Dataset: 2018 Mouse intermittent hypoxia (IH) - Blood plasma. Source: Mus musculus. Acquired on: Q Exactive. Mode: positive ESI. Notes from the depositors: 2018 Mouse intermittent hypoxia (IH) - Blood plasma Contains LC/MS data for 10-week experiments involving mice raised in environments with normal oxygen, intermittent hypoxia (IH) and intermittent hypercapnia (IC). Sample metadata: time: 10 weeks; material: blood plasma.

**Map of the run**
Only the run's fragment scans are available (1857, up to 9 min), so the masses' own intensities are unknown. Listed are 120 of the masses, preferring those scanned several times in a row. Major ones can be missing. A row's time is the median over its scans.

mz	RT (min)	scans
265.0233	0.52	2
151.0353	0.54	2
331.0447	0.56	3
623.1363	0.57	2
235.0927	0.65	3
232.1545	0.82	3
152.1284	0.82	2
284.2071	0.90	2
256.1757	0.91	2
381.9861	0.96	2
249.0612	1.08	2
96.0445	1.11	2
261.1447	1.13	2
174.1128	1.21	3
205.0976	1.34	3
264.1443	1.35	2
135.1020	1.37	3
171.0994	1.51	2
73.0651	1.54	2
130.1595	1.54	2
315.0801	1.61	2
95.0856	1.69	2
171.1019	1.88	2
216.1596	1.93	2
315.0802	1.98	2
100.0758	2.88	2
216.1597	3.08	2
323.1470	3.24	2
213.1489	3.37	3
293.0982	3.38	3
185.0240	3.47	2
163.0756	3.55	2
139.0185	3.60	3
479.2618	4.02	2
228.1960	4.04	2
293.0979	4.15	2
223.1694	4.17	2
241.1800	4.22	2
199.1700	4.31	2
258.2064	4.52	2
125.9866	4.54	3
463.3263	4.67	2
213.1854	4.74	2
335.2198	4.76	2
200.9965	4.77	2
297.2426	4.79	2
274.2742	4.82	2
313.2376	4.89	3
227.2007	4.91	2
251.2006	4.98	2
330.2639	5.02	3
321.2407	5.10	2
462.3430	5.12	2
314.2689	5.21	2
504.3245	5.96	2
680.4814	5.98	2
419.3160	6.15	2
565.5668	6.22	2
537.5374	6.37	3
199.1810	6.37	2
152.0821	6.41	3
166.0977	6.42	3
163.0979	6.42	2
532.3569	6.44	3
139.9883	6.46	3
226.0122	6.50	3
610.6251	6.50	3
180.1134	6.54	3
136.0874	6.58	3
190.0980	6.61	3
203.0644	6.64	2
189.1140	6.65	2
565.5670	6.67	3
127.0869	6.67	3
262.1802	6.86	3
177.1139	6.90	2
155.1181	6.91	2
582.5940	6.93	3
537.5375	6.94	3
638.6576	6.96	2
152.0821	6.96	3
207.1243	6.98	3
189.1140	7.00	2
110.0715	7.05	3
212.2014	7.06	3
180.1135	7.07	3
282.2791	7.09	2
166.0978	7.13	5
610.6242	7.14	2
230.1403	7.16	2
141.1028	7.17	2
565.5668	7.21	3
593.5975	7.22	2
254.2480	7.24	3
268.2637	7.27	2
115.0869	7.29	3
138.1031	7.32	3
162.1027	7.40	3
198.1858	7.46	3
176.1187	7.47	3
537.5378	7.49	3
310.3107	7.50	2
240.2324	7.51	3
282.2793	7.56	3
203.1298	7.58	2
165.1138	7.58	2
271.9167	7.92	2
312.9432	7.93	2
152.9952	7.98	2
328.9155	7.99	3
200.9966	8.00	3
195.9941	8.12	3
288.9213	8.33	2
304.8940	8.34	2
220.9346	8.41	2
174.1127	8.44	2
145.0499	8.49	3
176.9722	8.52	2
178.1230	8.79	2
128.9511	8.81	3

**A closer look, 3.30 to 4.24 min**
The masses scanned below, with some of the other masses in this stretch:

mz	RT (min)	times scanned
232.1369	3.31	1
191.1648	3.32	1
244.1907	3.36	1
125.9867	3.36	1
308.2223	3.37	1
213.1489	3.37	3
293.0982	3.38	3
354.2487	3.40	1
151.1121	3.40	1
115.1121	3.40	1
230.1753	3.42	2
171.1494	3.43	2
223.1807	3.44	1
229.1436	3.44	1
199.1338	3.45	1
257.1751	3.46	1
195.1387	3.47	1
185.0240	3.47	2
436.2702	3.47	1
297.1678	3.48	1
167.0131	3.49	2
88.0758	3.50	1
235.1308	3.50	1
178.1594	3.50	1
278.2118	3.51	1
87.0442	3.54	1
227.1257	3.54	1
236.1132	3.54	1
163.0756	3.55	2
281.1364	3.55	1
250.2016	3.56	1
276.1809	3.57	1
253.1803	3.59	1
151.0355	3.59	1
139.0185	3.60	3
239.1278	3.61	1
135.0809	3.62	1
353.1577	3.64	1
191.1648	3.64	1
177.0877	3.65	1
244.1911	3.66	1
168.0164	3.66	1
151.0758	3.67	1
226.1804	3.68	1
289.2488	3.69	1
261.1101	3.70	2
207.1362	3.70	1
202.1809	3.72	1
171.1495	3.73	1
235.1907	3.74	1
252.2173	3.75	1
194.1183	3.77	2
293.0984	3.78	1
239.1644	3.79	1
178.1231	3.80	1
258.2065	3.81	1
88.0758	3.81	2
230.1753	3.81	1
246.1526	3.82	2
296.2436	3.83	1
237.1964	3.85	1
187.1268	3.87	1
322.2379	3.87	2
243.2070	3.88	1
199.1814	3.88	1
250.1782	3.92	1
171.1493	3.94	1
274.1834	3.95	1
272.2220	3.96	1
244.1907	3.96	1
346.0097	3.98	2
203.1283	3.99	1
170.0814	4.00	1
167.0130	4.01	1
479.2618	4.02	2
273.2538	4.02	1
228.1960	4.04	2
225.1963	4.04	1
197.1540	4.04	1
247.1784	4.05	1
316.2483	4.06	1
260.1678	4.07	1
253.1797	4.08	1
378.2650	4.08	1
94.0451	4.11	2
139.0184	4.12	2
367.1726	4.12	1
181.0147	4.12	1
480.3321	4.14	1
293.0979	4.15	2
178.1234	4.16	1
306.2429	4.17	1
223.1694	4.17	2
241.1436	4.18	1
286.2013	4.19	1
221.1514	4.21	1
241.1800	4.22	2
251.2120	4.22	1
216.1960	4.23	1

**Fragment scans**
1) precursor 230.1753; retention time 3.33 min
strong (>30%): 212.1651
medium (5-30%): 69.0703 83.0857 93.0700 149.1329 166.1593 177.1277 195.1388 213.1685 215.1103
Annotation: Likely formula C12H23NO3 ([M+H]+, ion C12H24NO3+). Estimated probability 0.96.
Peak assignments:
212.1651 C12H22NO2+ (loss of H2O)
195.1388 C12H19O2+ (loss of H2O + NH3)
177.1277 C12H17O+ (loss of 2 H2O + NH3)
166.1593 C11H20N+ (loss of CH2O2 + H2O)
149.1329 C11H17+
93.0700 C7H9+
83.0857 C6H11+
69.0703 C5H9+
Structure candidates for C12H23NO3 [M+H]+, most likely first:
0.21 12-amino-12-oxododecanoic acid, NC(=O)CCCCCCCCCCC(=O)O (in silico)
0.79 other

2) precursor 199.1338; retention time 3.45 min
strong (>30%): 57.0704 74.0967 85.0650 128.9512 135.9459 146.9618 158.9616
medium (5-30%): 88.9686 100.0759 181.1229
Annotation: Precursor loses H2O to 181.1229. Fragments with one fitting formula: 85.0650 C5H9O+, 74.0967 C4H12N+, 57.0704 C4H9+.

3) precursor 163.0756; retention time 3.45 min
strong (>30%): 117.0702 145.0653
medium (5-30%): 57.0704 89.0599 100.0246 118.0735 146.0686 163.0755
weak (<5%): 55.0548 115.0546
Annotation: Likely formula C10H10O2 ([M+H]+, ion C10H11O2+). Estimated probability 0.96.
Peak assignments:
163.0755 precursor
145.0653 C10H9O+ (loss of H2O)
117.0702 C9H9+ (loss of CH2O2)
115.0546 C9H7+ (loss of CH4O2)
55.0548 C4H7+

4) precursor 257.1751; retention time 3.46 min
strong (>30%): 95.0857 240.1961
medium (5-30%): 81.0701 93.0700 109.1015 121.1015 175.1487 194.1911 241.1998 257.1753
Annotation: The ion is C14H25O4+. Estimated probability 1.00.
Peak assignments:
257.1753 precursor
175.1487 C13H19+
121.1015 C9H13+
109.1015 C8H13+
95.0857 C7H11+
93.0700 C7H9+
81.0701 C6H9+

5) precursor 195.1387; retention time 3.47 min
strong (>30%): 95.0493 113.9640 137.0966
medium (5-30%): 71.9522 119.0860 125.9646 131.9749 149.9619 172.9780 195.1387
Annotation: The ion is C12H19O2+.

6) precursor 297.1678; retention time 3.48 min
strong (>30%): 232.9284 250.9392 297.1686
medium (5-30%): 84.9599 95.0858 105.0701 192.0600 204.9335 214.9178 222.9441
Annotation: Likely inorganic or metal-containing ion. Estimated probability 0.80.

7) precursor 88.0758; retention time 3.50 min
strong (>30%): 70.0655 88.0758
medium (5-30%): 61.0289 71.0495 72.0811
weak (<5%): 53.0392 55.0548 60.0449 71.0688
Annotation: The ion is C4H10NO+. Estimated probability 1.00.
Peak assignments:
88.0758 precursor
71.0495 C4H7O+ (loss of NH3)
70.0655 C4H8N+ (loss of H2O)
53.0392 C4H5+ (loss of H2O + NH3)

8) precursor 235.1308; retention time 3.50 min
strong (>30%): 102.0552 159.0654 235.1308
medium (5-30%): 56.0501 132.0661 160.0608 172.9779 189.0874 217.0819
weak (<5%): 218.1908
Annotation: The ion is C12H20NaO3+. Another ion of the same compound would help confirm this. Some main peaks are unassigned, so the spectrum may be mixed.

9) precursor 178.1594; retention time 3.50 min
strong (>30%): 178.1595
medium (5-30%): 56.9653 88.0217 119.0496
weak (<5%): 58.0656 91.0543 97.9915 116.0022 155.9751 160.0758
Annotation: Ion formula probably C12H20N+.

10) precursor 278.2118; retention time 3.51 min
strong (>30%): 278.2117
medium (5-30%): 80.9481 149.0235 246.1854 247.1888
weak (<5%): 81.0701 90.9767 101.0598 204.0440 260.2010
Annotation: Precursor loses CH4O to 246.1854. Fragments with one fitting formula: 101.0598 C5H9O2+, 81.0701 C6H9+.

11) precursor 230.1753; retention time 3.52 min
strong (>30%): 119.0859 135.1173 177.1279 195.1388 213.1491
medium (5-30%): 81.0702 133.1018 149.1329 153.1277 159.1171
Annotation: Likely formula C12H20O3 ([M+NH4]+, ion C12H24NO3+). Estimated probability 0.96.
Peak assignments:
213.1491 C12H21O3+ (loss of NH3)
195.1388 C12H19O2+ (loss of H2O + NH3)
177.1279 C12H17O+ (loss of 2 H2O + NH3)
159.1171 C12H15+
153.1277 C10H17O+ (loss of C2H7NO2)
149.1329 C11H17+
135.1173 C10H15+
133.1018 C10H13+
119.0859 C9H11+
81.0702 C6H9+

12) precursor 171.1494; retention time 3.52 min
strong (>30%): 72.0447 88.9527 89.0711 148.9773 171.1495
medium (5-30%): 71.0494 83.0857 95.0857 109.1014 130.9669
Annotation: The ion is C9H19N2O+. Estimated probability 0.96.
Peak assignments:
171.1495 precursor
109.1014 C8H13+ (loss of CH6N2O)
95.0857 C7H11+ (loss of C2H8N2O)
89.0711 C3H9N2O+ (loss of C6H10)
83.0857 C6H11+ (loss of C3H8N2O)
72.0447 C3H6NO+ (loss of C6H13N)
71.0494 C4H7O+
Structure candidates for C9H18N2O [M+H]+, most likely first:
0.37 3-Cyclohexyl-1,1-dimethylurea, CN(C)C(=O)NC1CCCCC1
0.63 other

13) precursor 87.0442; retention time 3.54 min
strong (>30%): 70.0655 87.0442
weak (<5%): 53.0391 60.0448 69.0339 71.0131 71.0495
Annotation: Fragments with one fitting formula: 71.0495 C4H7O+.

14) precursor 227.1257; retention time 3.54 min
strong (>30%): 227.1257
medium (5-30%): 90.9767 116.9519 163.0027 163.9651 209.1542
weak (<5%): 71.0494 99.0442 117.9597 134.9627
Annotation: Ion formula probably C10H20NaO4+.

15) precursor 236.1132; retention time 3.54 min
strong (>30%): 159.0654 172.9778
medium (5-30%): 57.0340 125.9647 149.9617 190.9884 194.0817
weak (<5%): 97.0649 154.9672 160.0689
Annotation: [M+NH4]+ of C9H14O6, probably triacetin, CC(=O)OCC(COC(C)=O)OC(C)=O. Estimated probability 0.81.
Peak assignments:
159.0654 C7H11O4+ (loss of C2H7NO2)
97.0649 C6H9O+
57.0340 C3H5O+
Structure candidates for C9H14O6 [M+NH4]+, most likely first:
0.81 triacetin, CC(=O)OCC(COC(C)=O)OC(C)=O
0.04 1,1-diacetyloxypropan-2-yl acetate, CC(=O)OC(C)C(OC(C)=O)OC(C)=O
0.15 other

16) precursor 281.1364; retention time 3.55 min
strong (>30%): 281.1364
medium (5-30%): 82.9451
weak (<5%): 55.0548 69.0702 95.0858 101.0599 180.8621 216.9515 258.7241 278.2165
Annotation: Ion formula probably C13H22NaO5+. Another ion of the same compound would help confirm this.

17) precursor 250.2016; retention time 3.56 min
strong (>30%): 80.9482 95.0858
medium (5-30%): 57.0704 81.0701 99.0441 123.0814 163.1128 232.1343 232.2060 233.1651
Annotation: Fragments with one fitting formula: 57.0704 C4H9+.

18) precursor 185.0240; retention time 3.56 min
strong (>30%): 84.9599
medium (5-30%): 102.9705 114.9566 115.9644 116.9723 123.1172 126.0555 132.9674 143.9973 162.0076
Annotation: Likely inorganic or metal-containing ion. Estimated probability 0.80.

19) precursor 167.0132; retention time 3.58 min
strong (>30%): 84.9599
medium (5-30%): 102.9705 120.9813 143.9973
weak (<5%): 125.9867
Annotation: Likely inorganic or metal-containing ion. Estimated probability 0.80.

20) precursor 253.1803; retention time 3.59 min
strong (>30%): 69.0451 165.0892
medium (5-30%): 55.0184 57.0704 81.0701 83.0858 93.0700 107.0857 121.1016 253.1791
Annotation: Ion formula probably C15H25O3+.

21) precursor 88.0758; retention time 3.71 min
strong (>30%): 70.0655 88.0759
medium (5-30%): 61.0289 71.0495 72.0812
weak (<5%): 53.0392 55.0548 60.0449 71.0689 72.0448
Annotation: Likely formula C4H9NO ([M+H]+, ion C4H10NO+). Estimated probability 0.92.
Peak assignments:
88.0759 precursor
71.0495 C4H7O+ (loss of NH3)
70.0655 C4H8N+ (loss of H2O)
60.0449 C2H6NO+ (loss of C2H4)
53.0392 C4H5+ (loss of H2O + NH3)
Structure candidates for C4H9NO [M+H]+, most likely first:
0.38 Isobutyramide, CC(C)C(N)=O
0.05 3-aminobutan-2-one, CC(=O)C(C)N
0.57 other

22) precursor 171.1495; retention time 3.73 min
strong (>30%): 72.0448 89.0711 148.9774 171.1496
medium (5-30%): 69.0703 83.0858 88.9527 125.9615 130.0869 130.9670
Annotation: The ion is C9H19N2O+. Estimated probability 0.96.
Peak assignments:
171.1496 precursor
89.0711 C3H9N2O+ (loss of C6H10)
83.0858 C6H11+ (loss of C3H8N2O)
72.0448 C3H6NO+ (loss of C6H13N)
69.0703 C5H9+
Structure candidates for C9H18N2O [M+H]+, most likely first:
0.38 3-Cyclohexyl-1,1-dimethylurea, CN(C)C(=O)NC1CCCCC1
0.62 other

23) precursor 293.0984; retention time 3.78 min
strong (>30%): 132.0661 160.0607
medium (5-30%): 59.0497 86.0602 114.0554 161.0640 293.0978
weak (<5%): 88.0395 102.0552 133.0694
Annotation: Neutral formula C10H16N2O8 ([M+H]+); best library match EDTA, SMILES C(=O)(O)CN(CCN(CC(=O)O)CC(=O)O)CC(=O)O.
Peak assignments:
293.0978 precursor
160.0607 C6H10NO4+ (*CCN(CC(=O)O)CC(=O)O)
132.0661 C5H10NO3+
114.0554 C5H8NO2+
102.0552 C4H8NO2+
88.0395 C3H6NO2+
86.0602 C4H8NO+

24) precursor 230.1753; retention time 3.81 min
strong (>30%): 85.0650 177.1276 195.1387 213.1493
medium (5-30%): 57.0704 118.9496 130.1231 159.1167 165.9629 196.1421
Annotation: The ion is C12H24NO3+. Estimated probability 1.00.
Peak assignments:
213.1493 C12H21O3+ (loss of NH3)
195.1387 C12H19O2+ (loss of H2O + NH3)
177.1276 C12H17O+ (loss of 2 H2O + NH3)
159.1167 C12H15+
85.0650 C5H9O+
57.0704 C4H9+

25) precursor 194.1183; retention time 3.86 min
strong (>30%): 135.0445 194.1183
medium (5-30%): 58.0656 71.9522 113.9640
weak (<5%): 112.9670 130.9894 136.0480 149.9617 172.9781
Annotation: The ion is C11H16NO2+. Estimated probability 0.98.
Peak assignments:
194.1183 precursor
135.0445 C8H7O2+ (loss of C3H9N)
58.0656 C3H8N+

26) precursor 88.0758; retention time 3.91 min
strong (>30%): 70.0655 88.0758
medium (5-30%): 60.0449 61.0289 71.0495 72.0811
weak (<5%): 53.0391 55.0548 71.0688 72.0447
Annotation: Likely formula C4H9NO ([M+H]+, ion C4H10NO+). Estimated probability 0.92.
Peak assignments:
88.0758 precursor
71.0495 C4H7O+ (loss of NH3)
70.0655 C4H8N+ (loss of H2O)
60.0449 C2H6NO+ (loss of C2H4)
53.0391 C4H5+ (loss of H2O + NH3)
Structure candidates for C4H9NO [M+H]+, most likely first:
0.38 Isobutyramide, CC(C)C(N)=O
0.05 3-aminobutan-2-one, CC(=O)C(C)N
0.57 other

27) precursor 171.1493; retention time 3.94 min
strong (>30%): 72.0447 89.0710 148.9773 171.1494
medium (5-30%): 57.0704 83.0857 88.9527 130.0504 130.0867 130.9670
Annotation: The ion is C9H19N2O+. Estimated probability 0.96.
Peak assignments:
171.1494 precursor
89.0710 C3H9N2O+ (loss of C6H10)
83.0857 C6H11+ (loss of C3H8N2O)
72.0447 C3H6NO+ (loss of C6H13N)
57.0704 C4H9+
Structure candidates for C9H18N2O [M+H]+, most likely first:
0.38 3-Cyclohexyl-1,1-dimethylurea, CN(C)C(=O)NC1CCCCC1
0.62 other

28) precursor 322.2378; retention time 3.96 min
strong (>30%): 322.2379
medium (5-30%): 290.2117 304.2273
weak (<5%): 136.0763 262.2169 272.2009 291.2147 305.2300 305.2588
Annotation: Likely formula C19H31NO3 ([M+H]+, ion C19H32NO3+). Estimated probability 0.95.
Peak assignments:
322.2379 precursor
304.2273 C19H30NO2+ (loss of H2O)
290.2117 C18H28NO2+ (loss of CH4O)
272.2009 C18H26NO+
262.2169 C17H28NO+ (loss of C2H4O2)
Structure candidates for C19H31NO3 [M+H]+, most likely first:
0.10 Penicolinate D, COC(=O)c1ccc(CCCCCCCCCCC(C)O)cn1
0.03 CCCCCCCCC1CCC(O)c2[nH]c(C)c(OC)c(=O)c21
0.87 other

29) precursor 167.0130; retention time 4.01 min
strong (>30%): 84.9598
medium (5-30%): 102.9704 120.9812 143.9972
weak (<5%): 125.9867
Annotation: Likely inorganic or metal-containing ion. Estimated probability 0.80.

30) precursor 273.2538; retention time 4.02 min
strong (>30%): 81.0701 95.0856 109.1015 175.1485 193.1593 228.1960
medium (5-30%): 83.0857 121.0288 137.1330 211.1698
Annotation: Precursor loses C2H7N to 228.1960. Fragments with one fitting formula: 109.1015 C8H13+, 95.0856 C7H11+, 83.0857 C6H11+, 81.0701 C6H9+. Tentative formulas, best first: C15H33N2O2+ 0.16.

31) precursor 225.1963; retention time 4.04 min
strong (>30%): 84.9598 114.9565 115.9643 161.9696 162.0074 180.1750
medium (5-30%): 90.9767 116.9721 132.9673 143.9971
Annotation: The ion is C13H25N2O+. This scan alone may not settle the call. Some main peaks are unassigned, so the spectrum may be mixed.

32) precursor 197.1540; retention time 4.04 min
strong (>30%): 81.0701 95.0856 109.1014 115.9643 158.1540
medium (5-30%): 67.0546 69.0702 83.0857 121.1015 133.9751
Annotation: The ion is C12H21O2+. Estimated probability 0.91.
Peak assignments:
121.1015 C9H13+ (loss of C3H8O2)
109.1014 C8H13+ (loss of C4H8O2)
95.0856 C7H11+
83.0857 C6H11+
81.0701 C6H9+
69.0702 C5H9+
67.0546 C5H7+

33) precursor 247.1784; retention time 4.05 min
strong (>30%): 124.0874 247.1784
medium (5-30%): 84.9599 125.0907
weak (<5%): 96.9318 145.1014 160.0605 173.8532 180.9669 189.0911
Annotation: The ion is C13H24N2NaO+. Another ion of the same compound would help confirm this.

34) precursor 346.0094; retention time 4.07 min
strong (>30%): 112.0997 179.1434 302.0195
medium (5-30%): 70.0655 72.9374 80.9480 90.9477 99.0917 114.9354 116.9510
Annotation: Reads as iron adduct ion (FeC10H14N2O8+). Estimated probability 0.70.

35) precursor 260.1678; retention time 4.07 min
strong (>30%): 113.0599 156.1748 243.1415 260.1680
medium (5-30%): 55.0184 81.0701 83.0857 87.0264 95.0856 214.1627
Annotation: [M+H]+ of C13H25NO2S; best candidate, uncertain: 2-nonyl-1,3-thiazolidine-4-carboxylic acid, CCCCCCCCCC1NC(C(=O)O)CS1. Estimated probability 0.55.
Peak assignments:
260.1680 precursor
243.1415 C13H23O2S+ (loss of NH3)
214.1627 C12H24NS+ (loss of CH2O2)
156.1748 C10H22N+
113.0599 C6H9O2+
95.0856 C7H11+
87.0264 C4H7S+
83.0857 C6H11+
81.0701 C6H9+
55.0184 C3H3O+
Structure candidates for C13H25NO2S [M+H]+, most likely first:
0.55 2-nonyl-1,3-thiazolidine-4-carboxylic acid, CCCCCCCCCC1NC(C(=O)O)CS1
0.45 other

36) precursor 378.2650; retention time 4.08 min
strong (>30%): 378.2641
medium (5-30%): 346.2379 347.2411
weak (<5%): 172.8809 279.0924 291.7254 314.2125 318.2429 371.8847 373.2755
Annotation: Ion formula probably C22H36NO4+. This scan alone may not settle the call. Estimated probability 0.80.
Peak assignments:
378.2641 precursor
346.2379 C21H32NO3+ (loss of CH4O)
318.2429 C20H32NO2+ (loss of C2H4O2)
314.2125 C20H28NO2+
Structure candidates for C22H35NO4 [M+H]+, most likely first:
0.30 CCN1CC2CCC(OC)C34C2CC(C13)C1(O)CC(OC)C2CC4C1C2O
0.03 CCN1CC2(C)CCC(OC)C34C5CC6C(O)CC(O)(C(CC23)C14)C5C6O
0.67 other

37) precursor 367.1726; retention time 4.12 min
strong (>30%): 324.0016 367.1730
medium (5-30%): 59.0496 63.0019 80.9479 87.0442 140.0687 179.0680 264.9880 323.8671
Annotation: Fragments with one fitting formula: 87.0442 C4H7O2+, 59.0496 C3H7O+.

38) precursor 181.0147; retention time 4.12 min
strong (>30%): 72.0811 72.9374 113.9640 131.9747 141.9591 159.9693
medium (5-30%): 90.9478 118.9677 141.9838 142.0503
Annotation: Likely inorganic or metal-containing ion. Estimated probability 0.80.

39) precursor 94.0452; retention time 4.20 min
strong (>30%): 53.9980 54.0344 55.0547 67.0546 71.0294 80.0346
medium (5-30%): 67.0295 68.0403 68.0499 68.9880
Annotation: No confident match or formula.

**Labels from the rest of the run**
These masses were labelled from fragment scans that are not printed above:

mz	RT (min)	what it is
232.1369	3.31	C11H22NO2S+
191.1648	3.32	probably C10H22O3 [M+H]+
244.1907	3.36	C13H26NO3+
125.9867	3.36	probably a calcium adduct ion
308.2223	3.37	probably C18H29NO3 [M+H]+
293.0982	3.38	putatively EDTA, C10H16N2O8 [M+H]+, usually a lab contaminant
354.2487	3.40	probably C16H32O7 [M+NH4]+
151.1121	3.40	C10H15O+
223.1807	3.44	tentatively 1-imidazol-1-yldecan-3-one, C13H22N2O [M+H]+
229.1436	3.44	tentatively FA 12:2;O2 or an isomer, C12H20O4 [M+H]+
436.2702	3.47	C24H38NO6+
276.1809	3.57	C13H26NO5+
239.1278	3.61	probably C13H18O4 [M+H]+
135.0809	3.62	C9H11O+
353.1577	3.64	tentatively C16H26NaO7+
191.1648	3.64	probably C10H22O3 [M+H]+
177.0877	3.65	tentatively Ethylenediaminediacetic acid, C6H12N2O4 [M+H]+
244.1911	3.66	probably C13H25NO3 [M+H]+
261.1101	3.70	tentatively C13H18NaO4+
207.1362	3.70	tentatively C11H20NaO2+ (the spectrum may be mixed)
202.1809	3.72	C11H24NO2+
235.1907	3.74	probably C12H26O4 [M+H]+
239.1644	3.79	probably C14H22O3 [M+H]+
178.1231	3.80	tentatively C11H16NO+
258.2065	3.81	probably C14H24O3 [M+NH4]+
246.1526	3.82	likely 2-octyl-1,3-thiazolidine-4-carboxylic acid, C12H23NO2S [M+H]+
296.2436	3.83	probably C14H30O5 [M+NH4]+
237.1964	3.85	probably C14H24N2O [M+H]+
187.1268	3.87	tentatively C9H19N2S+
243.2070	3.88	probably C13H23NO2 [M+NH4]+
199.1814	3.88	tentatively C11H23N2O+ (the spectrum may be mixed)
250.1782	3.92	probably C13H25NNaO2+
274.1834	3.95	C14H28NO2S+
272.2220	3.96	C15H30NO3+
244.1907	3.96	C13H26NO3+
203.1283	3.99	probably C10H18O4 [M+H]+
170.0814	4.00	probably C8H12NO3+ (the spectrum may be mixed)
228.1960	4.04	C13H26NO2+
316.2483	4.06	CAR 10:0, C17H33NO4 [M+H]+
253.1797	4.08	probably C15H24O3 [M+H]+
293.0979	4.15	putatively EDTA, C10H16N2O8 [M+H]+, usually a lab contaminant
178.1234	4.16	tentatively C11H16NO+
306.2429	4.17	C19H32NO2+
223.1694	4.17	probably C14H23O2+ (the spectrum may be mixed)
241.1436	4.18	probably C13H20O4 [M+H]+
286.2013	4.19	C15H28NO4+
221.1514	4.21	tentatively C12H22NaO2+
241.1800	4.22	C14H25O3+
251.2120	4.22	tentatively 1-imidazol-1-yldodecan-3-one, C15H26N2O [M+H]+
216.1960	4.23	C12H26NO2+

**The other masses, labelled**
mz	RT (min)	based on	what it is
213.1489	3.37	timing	probably [M+H-NH3]+ of the molecule that gives 230.1753 (C12H23NO3)
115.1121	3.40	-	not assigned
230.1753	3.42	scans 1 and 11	probably C12H23NO3 [M+H]+
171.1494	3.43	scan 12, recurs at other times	C9H19N2O+ (perhaps background, or a peak's tail)
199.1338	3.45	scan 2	not assigned
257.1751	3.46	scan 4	C14H25O4+
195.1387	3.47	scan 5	probably C12H19O2+
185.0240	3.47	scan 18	probably an inorganic or metal-containing ion
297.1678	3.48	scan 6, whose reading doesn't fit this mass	not assigned
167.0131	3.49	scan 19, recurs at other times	probably an inorganic or metal-containing ion (perhaps background, or a peak's tail)
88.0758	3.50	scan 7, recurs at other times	C4H10NO+ (perhaps background, or a peak's tail)
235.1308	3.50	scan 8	probably C12H20NaO3+ (the spectrum may be mixed)
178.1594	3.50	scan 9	tentatively C12H20N+
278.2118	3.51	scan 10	not assigned
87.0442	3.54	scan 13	not assigned
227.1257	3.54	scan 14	tentatively C10H20NaO4+
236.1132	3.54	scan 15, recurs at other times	likely triacetin, C9H14O6 [M+NH4]+ (perhaps background, or a peak's tail)
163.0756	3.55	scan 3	probably C10H10O2 [M+H]+
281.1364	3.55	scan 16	tentatively C13H22NaO5+
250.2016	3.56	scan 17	not assigned
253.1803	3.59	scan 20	tentatively C15H25O3+
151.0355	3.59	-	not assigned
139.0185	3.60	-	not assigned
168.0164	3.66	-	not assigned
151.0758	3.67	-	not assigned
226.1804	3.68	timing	probably [M+H-H2O]+ of the molecule that gives 244.1911 (C13H25NO3)
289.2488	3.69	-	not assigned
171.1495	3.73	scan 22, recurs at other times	C9H19N2O+ (perhaps background, or a peak's tail)
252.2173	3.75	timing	probably [M+NH4]+ of the molecule that gives 235.1907 (C12H26O4)
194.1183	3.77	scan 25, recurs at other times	C11H16NO2+ (perhaps background, or a peak's tail)
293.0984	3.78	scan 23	putatively EDTA, C10H16N2O8 [M+H]+, usually a lab contaminant
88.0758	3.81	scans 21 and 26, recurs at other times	probably C4H9NO [M+H]+ (perhaps background, or a peak's tail)
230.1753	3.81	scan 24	C12H24NO3+
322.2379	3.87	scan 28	probably C19H31NO3 [M+H]+
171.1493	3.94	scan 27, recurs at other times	C9H19N2O+ (perhaps background, or a peak's tail)
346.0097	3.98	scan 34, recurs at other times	probably an iron adduct ion (perhaps background, or a peak's tail)
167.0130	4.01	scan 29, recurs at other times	probably an inorganic or metal-containing ion (perhaps background, or a peak's tail)
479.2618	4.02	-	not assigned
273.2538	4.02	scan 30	not assigned
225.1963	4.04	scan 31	probably C13H25N2O+ (the spectrum may be mixed)
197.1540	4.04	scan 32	C12H21O2+
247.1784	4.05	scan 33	probably C13H24N2NaO+
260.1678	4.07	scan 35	tentatively 2-nonyl-1,3-thiazolidine-4-carboxylic acid, C13H25NO2S [M+H]+
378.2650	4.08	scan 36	tentatively C22H36NO4+
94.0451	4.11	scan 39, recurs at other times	not assigned (perhaps background, or a peak's tail)
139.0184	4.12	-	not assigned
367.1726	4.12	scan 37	not assigned
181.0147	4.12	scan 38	probably an inorganic or metal-containing ion
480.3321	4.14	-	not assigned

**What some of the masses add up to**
- At 3.42 min, 2 masses probably come from one molecule, C12H23NO3: 230.1753 [M+H]+ and 213.1489 [M+H-NH3]+.
- At 3.66 min, 2 masses probably come from one molecule, C13H25NO3: 244.1911 [M+H]+ and 226.1804 [M+H-H2O]+.
- At 3.74 min, 2 masses probably come from one molecule, C12H26O4: 235.1907 [M+H]+ and 252.2173 [M+NH4]+.